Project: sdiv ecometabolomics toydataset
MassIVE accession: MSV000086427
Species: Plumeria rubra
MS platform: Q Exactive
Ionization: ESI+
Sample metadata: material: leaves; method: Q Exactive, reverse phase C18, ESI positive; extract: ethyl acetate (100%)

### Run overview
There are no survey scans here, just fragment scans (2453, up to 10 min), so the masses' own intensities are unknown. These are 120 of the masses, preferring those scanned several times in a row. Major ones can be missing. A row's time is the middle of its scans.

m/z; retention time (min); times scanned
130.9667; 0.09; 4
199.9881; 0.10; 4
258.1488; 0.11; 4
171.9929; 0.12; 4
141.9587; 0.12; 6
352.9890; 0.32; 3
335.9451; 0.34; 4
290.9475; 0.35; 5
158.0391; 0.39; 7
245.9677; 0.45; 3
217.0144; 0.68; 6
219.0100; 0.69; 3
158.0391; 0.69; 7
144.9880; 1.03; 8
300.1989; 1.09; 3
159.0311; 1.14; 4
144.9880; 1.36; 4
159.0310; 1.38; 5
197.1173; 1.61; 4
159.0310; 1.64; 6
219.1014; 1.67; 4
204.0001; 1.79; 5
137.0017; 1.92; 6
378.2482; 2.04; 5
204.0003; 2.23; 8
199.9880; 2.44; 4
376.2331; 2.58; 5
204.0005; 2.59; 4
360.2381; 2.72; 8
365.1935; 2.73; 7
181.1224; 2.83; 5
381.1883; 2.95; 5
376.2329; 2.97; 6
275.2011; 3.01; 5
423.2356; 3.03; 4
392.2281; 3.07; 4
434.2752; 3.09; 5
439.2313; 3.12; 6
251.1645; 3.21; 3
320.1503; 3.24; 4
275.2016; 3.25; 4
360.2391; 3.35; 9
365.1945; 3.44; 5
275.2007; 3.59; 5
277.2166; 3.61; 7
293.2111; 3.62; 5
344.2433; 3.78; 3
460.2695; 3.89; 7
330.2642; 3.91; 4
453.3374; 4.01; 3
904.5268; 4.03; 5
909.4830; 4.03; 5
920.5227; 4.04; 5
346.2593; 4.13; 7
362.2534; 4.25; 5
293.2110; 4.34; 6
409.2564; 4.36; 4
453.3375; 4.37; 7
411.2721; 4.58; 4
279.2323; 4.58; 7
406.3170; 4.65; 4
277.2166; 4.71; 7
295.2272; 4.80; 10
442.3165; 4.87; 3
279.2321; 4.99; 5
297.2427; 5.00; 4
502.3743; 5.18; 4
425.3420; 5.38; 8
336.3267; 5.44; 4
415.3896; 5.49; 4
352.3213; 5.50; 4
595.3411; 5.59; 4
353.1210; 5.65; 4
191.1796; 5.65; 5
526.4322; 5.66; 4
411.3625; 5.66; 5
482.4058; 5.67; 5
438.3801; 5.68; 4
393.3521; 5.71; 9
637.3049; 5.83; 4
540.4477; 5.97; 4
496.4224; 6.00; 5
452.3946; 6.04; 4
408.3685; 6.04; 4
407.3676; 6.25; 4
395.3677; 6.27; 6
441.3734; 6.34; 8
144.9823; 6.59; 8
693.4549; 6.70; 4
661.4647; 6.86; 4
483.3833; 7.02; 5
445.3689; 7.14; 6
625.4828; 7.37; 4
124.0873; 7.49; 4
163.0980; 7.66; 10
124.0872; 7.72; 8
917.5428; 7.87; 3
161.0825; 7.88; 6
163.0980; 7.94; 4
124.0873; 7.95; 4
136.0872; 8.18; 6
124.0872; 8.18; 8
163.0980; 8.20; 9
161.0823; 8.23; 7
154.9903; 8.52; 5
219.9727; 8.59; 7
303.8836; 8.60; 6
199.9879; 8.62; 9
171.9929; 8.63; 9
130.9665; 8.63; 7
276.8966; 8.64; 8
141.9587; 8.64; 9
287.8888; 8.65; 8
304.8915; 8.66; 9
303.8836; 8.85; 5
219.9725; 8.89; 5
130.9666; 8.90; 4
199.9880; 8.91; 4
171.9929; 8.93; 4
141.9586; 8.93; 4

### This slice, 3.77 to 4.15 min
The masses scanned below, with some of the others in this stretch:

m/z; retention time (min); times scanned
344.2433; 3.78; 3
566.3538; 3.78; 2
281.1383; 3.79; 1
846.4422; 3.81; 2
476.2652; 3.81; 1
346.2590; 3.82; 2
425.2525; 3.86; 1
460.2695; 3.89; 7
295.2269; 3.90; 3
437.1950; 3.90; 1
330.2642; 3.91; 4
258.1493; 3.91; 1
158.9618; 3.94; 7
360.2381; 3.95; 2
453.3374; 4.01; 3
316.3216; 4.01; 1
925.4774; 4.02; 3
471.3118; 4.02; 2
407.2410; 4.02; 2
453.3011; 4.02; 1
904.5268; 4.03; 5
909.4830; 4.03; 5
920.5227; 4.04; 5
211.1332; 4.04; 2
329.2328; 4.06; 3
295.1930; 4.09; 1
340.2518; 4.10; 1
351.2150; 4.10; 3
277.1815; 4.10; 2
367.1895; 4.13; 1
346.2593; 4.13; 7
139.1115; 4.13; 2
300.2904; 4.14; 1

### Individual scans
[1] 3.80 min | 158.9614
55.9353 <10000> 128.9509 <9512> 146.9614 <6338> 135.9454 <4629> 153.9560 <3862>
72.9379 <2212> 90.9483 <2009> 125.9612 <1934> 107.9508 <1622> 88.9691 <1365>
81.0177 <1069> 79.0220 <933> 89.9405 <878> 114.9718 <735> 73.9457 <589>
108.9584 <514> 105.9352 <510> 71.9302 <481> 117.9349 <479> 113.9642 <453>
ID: Likely salt cluster ion.

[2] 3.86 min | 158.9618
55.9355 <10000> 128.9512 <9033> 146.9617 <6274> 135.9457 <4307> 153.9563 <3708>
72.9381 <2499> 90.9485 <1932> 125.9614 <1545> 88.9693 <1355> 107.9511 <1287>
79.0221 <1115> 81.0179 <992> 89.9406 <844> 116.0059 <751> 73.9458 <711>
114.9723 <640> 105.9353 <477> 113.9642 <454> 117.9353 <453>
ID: Likely salt cluster ion.

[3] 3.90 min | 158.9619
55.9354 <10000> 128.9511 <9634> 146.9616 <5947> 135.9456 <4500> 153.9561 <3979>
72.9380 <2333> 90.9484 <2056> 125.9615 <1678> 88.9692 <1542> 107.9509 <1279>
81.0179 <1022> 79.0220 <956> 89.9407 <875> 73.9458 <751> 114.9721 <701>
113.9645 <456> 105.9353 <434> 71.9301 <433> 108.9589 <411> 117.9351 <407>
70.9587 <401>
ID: Likely salt cluster ion.

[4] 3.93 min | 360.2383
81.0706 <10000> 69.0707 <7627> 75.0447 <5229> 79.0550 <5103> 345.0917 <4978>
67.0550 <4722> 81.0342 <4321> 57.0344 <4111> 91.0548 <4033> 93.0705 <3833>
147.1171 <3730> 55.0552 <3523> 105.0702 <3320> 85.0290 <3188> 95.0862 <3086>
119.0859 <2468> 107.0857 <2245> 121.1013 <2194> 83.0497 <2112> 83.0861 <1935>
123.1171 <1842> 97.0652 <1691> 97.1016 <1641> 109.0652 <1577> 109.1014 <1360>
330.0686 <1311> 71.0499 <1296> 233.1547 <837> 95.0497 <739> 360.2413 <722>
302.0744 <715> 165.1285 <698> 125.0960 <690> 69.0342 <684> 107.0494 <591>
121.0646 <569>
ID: Likely formula C18H30O6 ([M+NH4]+, ion C18H34NO6+).
Peak formulas, by exact mass: 360.2413: precursor; 233.1547: C15H21O2+; 165.1285: C11H17O+ (loss of C7H17NO5); 147.1171: C11H15+; 125.0960: C8H13O+; 123.1171: C9H15+; 121.1013: C9H13+; 121.0646: C8H9O+; 119.0859: C9H11+; 109.1014: C8H13+; 109.0652: C7H9O+; 107.0857: C8H11+; 107.0494: C7H7O+; 105.0702: C8H9+; 97.1016: C7H13+; 97.0652: C6H9O+; 95.0862: C7H11+; 95.0497: C6H7O+; 93.0705: C7H9+; 91.0548: C7H7+; 85.0290: C4H5O2+; 83.0861: C6H11+; 83.0497: C5H7O+; 81.0706: C6H9+; 81.0342: C5H5O+; 79.0550: C6H7+; 75.0447: C3H7O2+; 71.0499: C4H7O+; 69.0707: C5H9+; 69.0342: C4H5O+; 67.0550: C5H7+; 57.0344: C3H5O+; 55.0552: C4H7+

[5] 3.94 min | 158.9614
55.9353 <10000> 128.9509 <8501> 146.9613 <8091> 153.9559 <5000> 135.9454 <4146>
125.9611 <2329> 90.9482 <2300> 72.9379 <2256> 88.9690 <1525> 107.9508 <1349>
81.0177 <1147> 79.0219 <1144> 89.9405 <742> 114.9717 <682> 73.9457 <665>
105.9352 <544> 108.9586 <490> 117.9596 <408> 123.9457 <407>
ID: Likely salt cluster ion.

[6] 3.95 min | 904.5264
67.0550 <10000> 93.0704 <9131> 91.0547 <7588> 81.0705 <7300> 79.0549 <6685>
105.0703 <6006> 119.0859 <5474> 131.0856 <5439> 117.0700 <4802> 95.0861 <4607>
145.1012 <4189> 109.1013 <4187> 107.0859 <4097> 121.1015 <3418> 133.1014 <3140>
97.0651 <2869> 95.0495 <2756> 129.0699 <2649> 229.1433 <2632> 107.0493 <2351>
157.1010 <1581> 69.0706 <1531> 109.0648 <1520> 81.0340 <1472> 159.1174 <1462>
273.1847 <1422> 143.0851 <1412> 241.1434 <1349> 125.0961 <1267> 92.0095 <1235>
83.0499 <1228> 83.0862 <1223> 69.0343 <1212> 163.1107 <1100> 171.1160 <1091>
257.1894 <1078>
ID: Low-mass fragments fit 159.1174 C12H15+, 157.1010 C12H13+, 145.1012 C11H13+, 143.0851 C11H11+, 133.1014 C10H13+, 131.0856 C10H11+, 129.0699 C10H9+, 121.1015 C9H13+, 119.0859 C9H11+, 117.0700 C9H9+, 109.1013 C8H13+, 107.0859 C8H11+, 105.0703 C8H9+, 95.0861 C7H11+, 93.0704 C7H9+, 91.0547 C7H7+, 83.0862 C6H11+, 83.0499 C5H7O+, 81.0705 C6H9+, 81.0340 C5H5O+, 79.0549 C6H7+, 69.0706 C5H9+, 69.0343 C4H5O+, 67.0550 C5H7+. Commonly read as 91.0547 (benzyl or tropylium), though other structures fit.

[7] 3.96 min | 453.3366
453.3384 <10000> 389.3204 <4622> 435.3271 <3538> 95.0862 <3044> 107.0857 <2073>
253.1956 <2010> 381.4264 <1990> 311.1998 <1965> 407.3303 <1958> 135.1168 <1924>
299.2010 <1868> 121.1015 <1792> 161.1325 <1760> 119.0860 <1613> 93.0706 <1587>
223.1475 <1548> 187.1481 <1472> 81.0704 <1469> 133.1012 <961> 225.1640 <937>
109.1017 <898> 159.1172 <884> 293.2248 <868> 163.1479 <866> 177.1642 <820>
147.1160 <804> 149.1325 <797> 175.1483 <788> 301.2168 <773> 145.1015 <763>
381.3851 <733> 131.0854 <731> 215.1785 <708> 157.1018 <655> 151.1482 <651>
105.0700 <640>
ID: The ion is C30H45O3+.
Peak formulas, by exact mass: 453.3384: precursor; 435.3271: C30H43O2+ (loss of H2O); 407.3303: C29H43O+ (loss of CH2O2); 389.3204: C29H41+ (loss of CH2O2 + H2O); 311.1998: C21H27O2+ (loss of C9H18O); 301.2168: C20H29O2+ (loss of C10H16O); 299.2010: C20H27O2+ (loss of C10H18O); 253.1956: C19H25+; 225.1640: C17H21+; 223.1475: C17H19+; 187.1481: C14H19+; 177.1642: C13H21+; 175.1483: C13H19+; 163.1479: C12H19+; 161.1325: C12H17+; 159.1172: C12H15+; 157.1018: C12H13+; 151.1482: C11H19+; 149.1325: C11H17+; 145.1015: C11H13+; 135.1168: C10H15+; 133.1012: C10H13+; 131.0854: C10H11+; 121.1015: C9H13+; 119.0860: C9H11+; 109.1017: C8H13+; 107.0857: C8H11+; 105.0700: C8H9+; 95.0862: C7H11+; 93.0706: C7H9+; 81.0704: C6H9+

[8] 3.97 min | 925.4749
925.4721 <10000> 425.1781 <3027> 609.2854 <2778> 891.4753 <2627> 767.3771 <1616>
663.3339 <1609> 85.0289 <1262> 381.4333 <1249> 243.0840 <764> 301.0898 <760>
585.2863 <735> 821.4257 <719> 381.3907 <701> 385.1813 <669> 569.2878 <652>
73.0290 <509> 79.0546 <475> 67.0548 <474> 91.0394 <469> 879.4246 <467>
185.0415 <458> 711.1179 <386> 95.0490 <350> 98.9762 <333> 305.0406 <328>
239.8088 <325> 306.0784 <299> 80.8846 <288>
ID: Low-mass fragments fit 91.0394 C3H7O3+, 85.0289 C4H5O2+, 79.0546 C6H7+, 73.0290 C3H5O2+, 67.0548 C5H7+.

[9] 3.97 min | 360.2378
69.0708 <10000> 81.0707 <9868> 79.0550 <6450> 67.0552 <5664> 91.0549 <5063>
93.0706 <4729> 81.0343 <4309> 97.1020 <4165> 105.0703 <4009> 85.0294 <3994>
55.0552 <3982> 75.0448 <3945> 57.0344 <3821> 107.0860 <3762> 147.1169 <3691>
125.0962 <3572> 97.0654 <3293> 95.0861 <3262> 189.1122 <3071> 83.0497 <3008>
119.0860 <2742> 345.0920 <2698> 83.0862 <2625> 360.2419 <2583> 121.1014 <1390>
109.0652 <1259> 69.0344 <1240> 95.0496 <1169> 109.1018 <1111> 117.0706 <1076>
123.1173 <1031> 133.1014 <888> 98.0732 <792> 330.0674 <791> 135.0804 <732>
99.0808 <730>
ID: Likely formula C18H30O6 ([M+NH4]+, ion C18H34NO6+).
Peak formulas, by exact mass: 360.2419: precursor; 189.1122: C9H17O4+ (loss of C9H17NO2); 147.1169: C11H15+; 135.0804: C9H11O+; 133.1014: C10H13+; 125.0962: C8H13O+; 123.1173: C9H15+; 121.1014: C9H13+; 119.0860: C9H11+; 117.0706: C9H9+; 109.1018: C8H13+; 109.0652: C7H9O+; 107.0860: C8H11+; 105.0703: C8H9+; 99.0808: C6H11O+; 97.1020: C7H13+; 97.0654: C6H9O+; 95.0861: C7H11+; 95.0496: C6H7O+; 93.0706: C7H9+; 91.0549: C7H7+; 85.0294: C4H5O2+; 83.0862: C6H11+; 83.0497: C5H7O+; 81.0707: C6H9+; 81.0343: C5H5O+; 79.0550: C6H7+; 75.0448: C3H7O2+; 69.0708: C5H9+; 69.0344: C4H5O+; 67.0552: C5H7+; 57.0344: C3H5O+; 55.0552: C4H7+

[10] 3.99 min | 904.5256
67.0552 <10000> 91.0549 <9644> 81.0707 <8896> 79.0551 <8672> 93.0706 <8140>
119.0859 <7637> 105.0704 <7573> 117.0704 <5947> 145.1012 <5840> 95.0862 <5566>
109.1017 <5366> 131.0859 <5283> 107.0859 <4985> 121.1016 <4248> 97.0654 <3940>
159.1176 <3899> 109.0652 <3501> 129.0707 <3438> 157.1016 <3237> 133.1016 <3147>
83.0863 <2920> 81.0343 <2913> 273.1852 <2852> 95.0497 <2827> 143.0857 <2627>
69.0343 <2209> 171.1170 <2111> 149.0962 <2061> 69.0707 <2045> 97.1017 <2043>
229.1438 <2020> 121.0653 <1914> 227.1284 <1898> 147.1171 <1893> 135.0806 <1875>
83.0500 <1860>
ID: Low-mass fragments fit 171.1170 C13H15+, 159.1176 C12H15+, 157.1016 C12H13+, 147.1171 C11H15+, 145.1012 C11H13+, 143.0857 C11H11+, 133.1016 C10H13+, 131.0859 C10H11+, 129.0707 C10H9+, 121.1016 C9H13+, 121.0653 C8H9O+, 119.0859 C9H11+, 117.0704 C9H9+, 109.1017 C8H13+, 107.0859 C8H11+, 105.0704 C8H9+, 97.1017 C7H13+, 97.0654 C6H9O+, 95.0862 C7H11+, 95.0497 C6H7O+, 93.0706 C7H9+, 91.0549 C7H7+, 83.0863 C6H11+, 83.0500 C5H7O+, 81.0707 C6H9+, 81.0343 C5H5O+, 79.0551 C6H7+, 69.0707 C5H9+, 69.0343 C4H5O+, 67.0552 C5H7+. Commonly read as 91.0549 (benzyl or tropylium), though other structures fit.

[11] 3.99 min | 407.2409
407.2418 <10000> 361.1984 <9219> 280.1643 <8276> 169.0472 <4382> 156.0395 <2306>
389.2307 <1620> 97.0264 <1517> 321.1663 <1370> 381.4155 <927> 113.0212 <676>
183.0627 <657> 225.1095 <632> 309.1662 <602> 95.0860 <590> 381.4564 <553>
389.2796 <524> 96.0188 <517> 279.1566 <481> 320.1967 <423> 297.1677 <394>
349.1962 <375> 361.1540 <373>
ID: Ion formula probably C21H36NaO6+. Another ion of the same compound would help confirm this.
Peak formulas, by exact mass: 407.2418: precursor; 389.2307: C21H34NaO5+ (loss of H2O); 361.1984: C19H30NaO5+ (loss of C2H6O); 321.1663: C16H26NaO5+ (loss of C5H10O); 309.1662: C15H26NaO5+ (loss of C6H10O); 297.1677: C14H26NaO5+ (loss of C7H10O); 279.1566: C14H24NaO4+ (loss of C7H12O2); 225.1095: C10H18NaO4+ (loss of C11H18O2); 183.0627: C7H12NaO4+; 169.0472: C6H10NaO4+; 113.0212: C3H6NaO3+; 97.0264: C3H6NaO2+; 95.0860: C7H11+

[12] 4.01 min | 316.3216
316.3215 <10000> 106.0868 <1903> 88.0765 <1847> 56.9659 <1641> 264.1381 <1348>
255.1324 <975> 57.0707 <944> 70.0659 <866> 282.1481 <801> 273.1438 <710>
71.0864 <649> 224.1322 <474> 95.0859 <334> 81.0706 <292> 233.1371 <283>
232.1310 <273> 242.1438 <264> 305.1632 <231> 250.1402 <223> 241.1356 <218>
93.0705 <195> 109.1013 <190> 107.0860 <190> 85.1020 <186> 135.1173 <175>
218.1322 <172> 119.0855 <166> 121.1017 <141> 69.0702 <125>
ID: The ion is C19H42NO2+. This scan alone may not settle the call.

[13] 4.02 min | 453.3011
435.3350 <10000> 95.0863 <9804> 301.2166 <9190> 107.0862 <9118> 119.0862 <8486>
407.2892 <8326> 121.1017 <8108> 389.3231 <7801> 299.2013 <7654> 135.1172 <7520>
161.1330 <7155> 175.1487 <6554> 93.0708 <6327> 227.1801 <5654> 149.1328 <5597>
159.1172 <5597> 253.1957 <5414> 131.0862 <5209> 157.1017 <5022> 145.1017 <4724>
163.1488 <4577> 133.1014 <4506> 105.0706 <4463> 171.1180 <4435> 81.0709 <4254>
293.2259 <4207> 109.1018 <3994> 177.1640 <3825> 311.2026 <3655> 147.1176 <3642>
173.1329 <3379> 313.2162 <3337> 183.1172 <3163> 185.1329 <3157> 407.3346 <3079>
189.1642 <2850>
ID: The ion is C29H41O4+. This scan alone may not settle the call.
Peak formulas, by exact mass: 313.2162: C21H29O2+ (loss of C8H12O2); 311.2026: C21H27O2+ (loss of C8H14O2); 301.2166: C20H29O2+ (loss of C9H12O2); 299.2013: C20H27O2+ (loss of C9H14O2); 293.2259: C22H29+ (loss of C7H12O4); 253.1957: C19H25+; 227.1801: C17H23+; 189.1642: C14H21+; 185.1329: C14H17+; 183.1172: C14H15+; 177.1640: C13H21+; 175.1487: C13H19+; 173.1329: C13H17+; 171.1180: C13H15+; 163.1488: C12H19+; 161.1330: C12H17+; 159.1172: C12H15+; 157.1017: C12H13+; 149.1328: C11H17+; 147.1176: C11H15+; 145.1017: C11H13+; 135.1172: C10H15+; 133.1014: C10H13+; 131.0862: C10H11+; 121.1017: C9H13+; 119.0862: C9H11+; 109.1018: C8H13+; 107.0862: C8H11+; 105.0706: C8H9+; 95.0863: C7H11+; 93.0708: C7H9+; 81.0709: C6H9+

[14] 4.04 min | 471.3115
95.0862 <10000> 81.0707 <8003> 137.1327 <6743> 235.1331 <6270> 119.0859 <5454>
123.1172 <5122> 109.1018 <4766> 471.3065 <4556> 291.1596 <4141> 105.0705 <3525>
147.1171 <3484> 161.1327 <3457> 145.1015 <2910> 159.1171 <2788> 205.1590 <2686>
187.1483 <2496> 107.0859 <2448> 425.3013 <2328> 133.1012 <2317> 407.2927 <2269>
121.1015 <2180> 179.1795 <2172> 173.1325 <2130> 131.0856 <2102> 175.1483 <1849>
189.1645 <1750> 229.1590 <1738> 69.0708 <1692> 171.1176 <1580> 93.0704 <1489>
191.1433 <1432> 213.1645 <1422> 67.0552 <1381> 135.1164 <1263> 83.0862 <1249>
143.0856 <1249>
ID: The ion is C29H43O5+.
Peak formulas, by exact mass: 471.3065: precursor; 291.1596: C17H23O4+ (loss of C12H20O); 235.1331: C14H19O3+; 229.1590: C16H21O+; 213.1645: C16H21+; 205.1590: C14H21O+; 191.1433: C13H19O+; 189.1645: C14H21+; 187.1483: C14H19+; 179.1795: C13H23+; 175.1483: C13H19+; 173.1325: C13H17+; 171.1176: C13H15+; 161.1327: C12H17+; 159.1171: C12H15+; 147.1171: C11H15+; 145.1015: C11H13+; 143.0856: C11H11+; 137.1327: C10H17+; 135.1164: C10H15+; 133.1012: C10H13+; 131.0856: C10H11+; 123.1172: C9H15+; 121.1015: C9H13+; 119.0859: C9H11+; 109.1018: C8H13+; 107.0859: C8H11+; 105.0705: C8H9+; 95.0862: C7H11+; 93.0704: C7H9+; 83.0862: C6H11+; 81.0707: C6H9+; 69.0708: C5H9+; 67.0552: C5H7+

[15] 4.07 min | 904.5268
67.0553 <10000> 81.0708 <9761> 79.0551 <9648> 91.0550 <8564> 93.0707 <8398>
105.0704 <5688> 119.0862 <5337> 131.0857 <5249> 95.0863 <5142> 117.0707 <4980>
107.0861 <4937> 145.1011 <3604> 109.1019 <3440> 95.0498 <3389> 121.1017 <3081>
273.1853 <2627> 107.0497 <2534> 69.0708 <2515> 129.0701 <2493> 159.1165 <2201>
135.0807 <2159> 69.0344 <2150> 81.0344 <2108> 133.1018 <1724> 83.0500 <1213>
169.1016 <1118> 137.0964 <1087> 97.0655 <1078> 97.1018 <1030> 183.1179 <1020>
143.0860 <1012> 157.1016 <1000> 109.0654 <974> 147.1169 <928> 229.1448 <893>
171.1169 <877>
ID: Low-mass fragments fit 171.1169 C13H15+, 169.1016 C13H13+, 159.1165 C12H15+, 157.1016 C12H13+, 147.1169 C11H15+, 145.1011 C11H13+, 143.0860 C11H11+, 133.1018 C10H13+, 131.0857 C10H11+, 129.0701 C10H9+, 121.1017 C9H13+, 119.0862 C9H11+, 117.0707 C9H9+, 109.1019 C8H13+, 109.0654 C7H9O+, 107.0861 C8H11+, 107.0497 C7H7O+, 105.0704 C8H9+, 97.1018 C7H13+, 97.0655 C6H9O+, 95.0863 C7H11+, 95.0498 C6H7O+, 93.0707 C7H9+, 91.0550 C7H7+, 83.0500 C5H7O+, 81.0708 C6H9+, 81.0344 C5H5O+, 79.0551 C6H7+, 69.0708 C5H9+, 69.0344 C4H5O+, 67.0553 C5H7+. Commonly read as 91.0550 (benzyl or tropylium), though other structures fit.

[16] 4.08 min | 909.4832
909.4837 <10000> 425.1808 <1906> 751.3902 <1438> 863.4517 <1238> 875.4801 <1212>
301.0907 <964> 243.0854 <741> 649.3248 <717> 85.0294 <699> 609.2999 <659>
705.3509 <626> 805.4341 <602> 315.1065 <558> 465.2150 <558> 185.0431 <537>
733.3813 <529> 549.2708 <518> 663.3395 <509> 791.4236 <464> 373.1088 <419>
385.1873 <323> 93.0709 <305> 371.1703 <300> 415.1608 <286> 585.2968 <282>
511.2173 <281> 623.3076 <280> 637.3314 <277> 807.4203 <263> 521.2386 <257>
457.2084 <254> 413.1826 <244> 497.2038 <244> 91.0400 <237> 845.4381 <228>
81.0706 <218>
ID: Ion formula probably C45H74NaO17+.
Peak formulas, by exact mass: 909.4837: precursor; 733.3813: C37H58NaO13+ (loss of C8H16O4); 705.3509: C35H54NaO13+; 637.3314: C26H53O17+; 609.2999: C24H49O17+; 497.2038: C24H33O11+; 465.2150: C24H33O9+; 457.2084: C22H33O10+; 413.1826: C20H29O9+; 385.1873: C19H29O8+; 373.1088: C23H17O5+; 185.0431: C6H10NaO5+; 93.0709: C7H9+; 91.0400: C3H7O3+; 85.0294: C4H5O2+; 81.0706: C6H9+

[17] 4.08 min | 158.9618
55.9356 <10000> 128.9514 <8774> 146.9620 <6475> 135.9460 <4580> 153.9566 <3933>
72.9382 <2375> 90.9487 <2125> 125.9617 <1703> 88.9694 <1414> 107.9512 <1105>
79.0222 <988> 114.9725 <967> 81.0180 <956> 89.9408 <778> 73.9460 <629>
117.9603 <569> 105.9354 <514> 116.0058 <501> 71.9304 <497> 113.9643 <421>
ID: Likely salt cluster ion.

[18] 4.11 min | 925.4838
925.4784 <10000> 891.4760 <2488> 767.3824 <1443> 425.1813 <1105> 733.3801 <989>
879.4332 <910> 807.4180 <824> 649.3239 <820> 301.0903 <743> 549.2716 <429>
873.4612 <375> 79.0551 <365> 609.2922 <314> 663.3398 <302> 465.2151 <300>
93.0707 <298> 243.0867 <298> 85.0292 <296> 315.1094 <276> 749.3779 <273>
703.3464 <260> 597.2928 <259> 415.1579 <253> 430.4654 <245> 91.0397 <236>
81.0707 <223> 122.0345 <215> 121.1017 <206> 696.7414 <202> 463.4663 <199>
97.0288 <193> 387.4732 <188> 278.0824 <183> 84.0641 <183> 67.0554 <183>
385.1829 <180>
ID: Low-mass fragments fit 122.0345 C5H4N3O+, 121.1017 C9H13+, 97.0288 C5H5O2+, 93.0707 C7H9+, 91.0397 C3H7O3+, 85.0292 C4H5O2+, 81.0707 C6H9+, 79.0551 C6H7+.

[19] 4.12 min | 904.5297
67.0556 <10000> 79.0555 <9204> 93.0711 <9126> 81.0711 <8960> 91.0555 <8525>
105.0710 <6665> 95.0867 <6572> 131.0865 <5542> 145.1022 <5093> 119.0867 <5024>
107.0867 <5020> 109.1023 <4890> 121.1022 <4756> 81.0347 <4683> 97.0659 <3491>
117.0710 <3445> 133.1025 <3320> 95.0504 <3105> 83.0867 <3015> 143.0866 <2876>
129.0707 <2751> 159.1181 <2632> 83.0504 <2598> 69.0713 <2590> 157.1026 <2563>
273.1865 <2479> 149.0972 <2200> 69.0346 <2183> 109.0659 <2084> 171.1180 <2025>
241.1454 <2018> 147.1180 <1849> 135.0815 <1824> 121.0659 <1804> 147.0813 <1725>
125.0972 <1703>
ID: Low-mass fragments fit 171.1180 C13H15+, 159.1181 C12H15+, 149.0972 C10H13O+, 147.1180 C11H15+, 145.1022 C11H13+, 143.0866 C11H11+, 135.0815 C9H11O+, 131.0865 C10H11+, 129.0707 C10H9+, 125.0972 C8H13O+, 121.1022 C9H13+, 121.0659 C8H9O+, 119.0867 C9H11+, 117.0710 C9H9+, 109.1023 C8H13+, 109.0659 C7H9O+, 107.0867 C8H11+, 105.0710 C8H9+, 97.0659 C6H9O+, 95.0867 C7H11+, 83.0867 C6H11+, 69.0346 C4H5O+.

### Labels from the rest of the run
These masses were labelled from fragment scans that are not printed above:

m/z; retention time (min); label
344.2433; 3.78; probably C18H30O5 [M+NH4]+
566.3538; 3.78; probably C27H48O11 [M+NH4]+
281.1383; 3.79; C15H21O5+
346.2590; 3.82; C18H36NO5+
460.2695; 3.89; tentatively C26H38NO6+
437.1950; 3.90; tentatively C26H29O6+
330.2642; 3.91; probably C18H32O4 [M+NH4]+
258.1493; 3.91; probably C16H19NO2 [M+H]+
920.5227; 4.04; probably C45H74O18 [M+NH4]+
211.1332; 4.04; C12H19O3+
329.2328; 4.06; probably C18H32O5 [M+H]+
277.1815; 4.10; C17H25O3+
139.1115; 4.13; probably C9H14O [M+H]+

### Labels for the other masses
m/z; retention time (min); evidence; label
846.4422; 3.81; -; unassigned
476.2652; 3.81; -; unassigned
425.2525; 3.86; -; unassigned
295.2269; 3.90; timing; probably [M+H-H2O]+ of the molecule that gives 330.2642 (C18H32O4)
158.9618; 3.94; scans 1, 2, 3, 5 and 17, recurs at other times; probably a salt cluster ion (perhaps background, or a peak's tail)
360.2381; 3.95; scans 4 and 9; probably C18H30O6 [M+NH4]+
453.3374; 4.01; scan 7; C30H45O3+
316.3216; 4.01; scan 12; probably C19H42NO2+
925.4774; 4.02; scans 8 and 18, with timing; probably [M+Na]+ of the molecule that gives 920.5227 (C45H74O18)
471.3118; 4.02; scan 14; C29H43O5+
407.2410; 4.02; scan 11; tentatively C21H36NaO6+
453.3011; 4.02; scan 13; probably C29H41O4+
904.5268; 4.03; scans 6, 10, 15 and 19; unassigned
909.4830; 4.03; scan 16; tentatively C45H74NaO17+
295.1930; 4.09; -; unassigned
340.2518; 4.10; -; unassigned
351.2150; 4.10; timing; probably [M+Na]+ of the molecule that gives 329.2328 (C18H32O5)
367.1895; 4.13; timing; probably [M+K]+ of the molecule that gives 329.2328 (C18H32O5)
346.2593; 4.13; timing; probably [M+NH4]+ of the molecule that gives 329.2328 (C18H32O5)
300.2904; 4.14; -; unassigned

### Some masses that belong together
- At 3.91 min, 2 masses probably come from one molecule, C18H32O4: 330.2642 [M+NH4]+ and 295.2269 [M+H-H2O]+.
- At 4.04 min, 2 masses probably come from one molecule, C45H74O18: 920.5227 [M+NH4]+ and 925.4774 [M+Na]+.
- At 4.06 min, 4 masses probably come from one molecule, C18H32O5: 329.2328 [M+H]+, 351.2150 [M+Na]+, 346.2593 [M+NH4]+ and 367.1895 [M+K]+.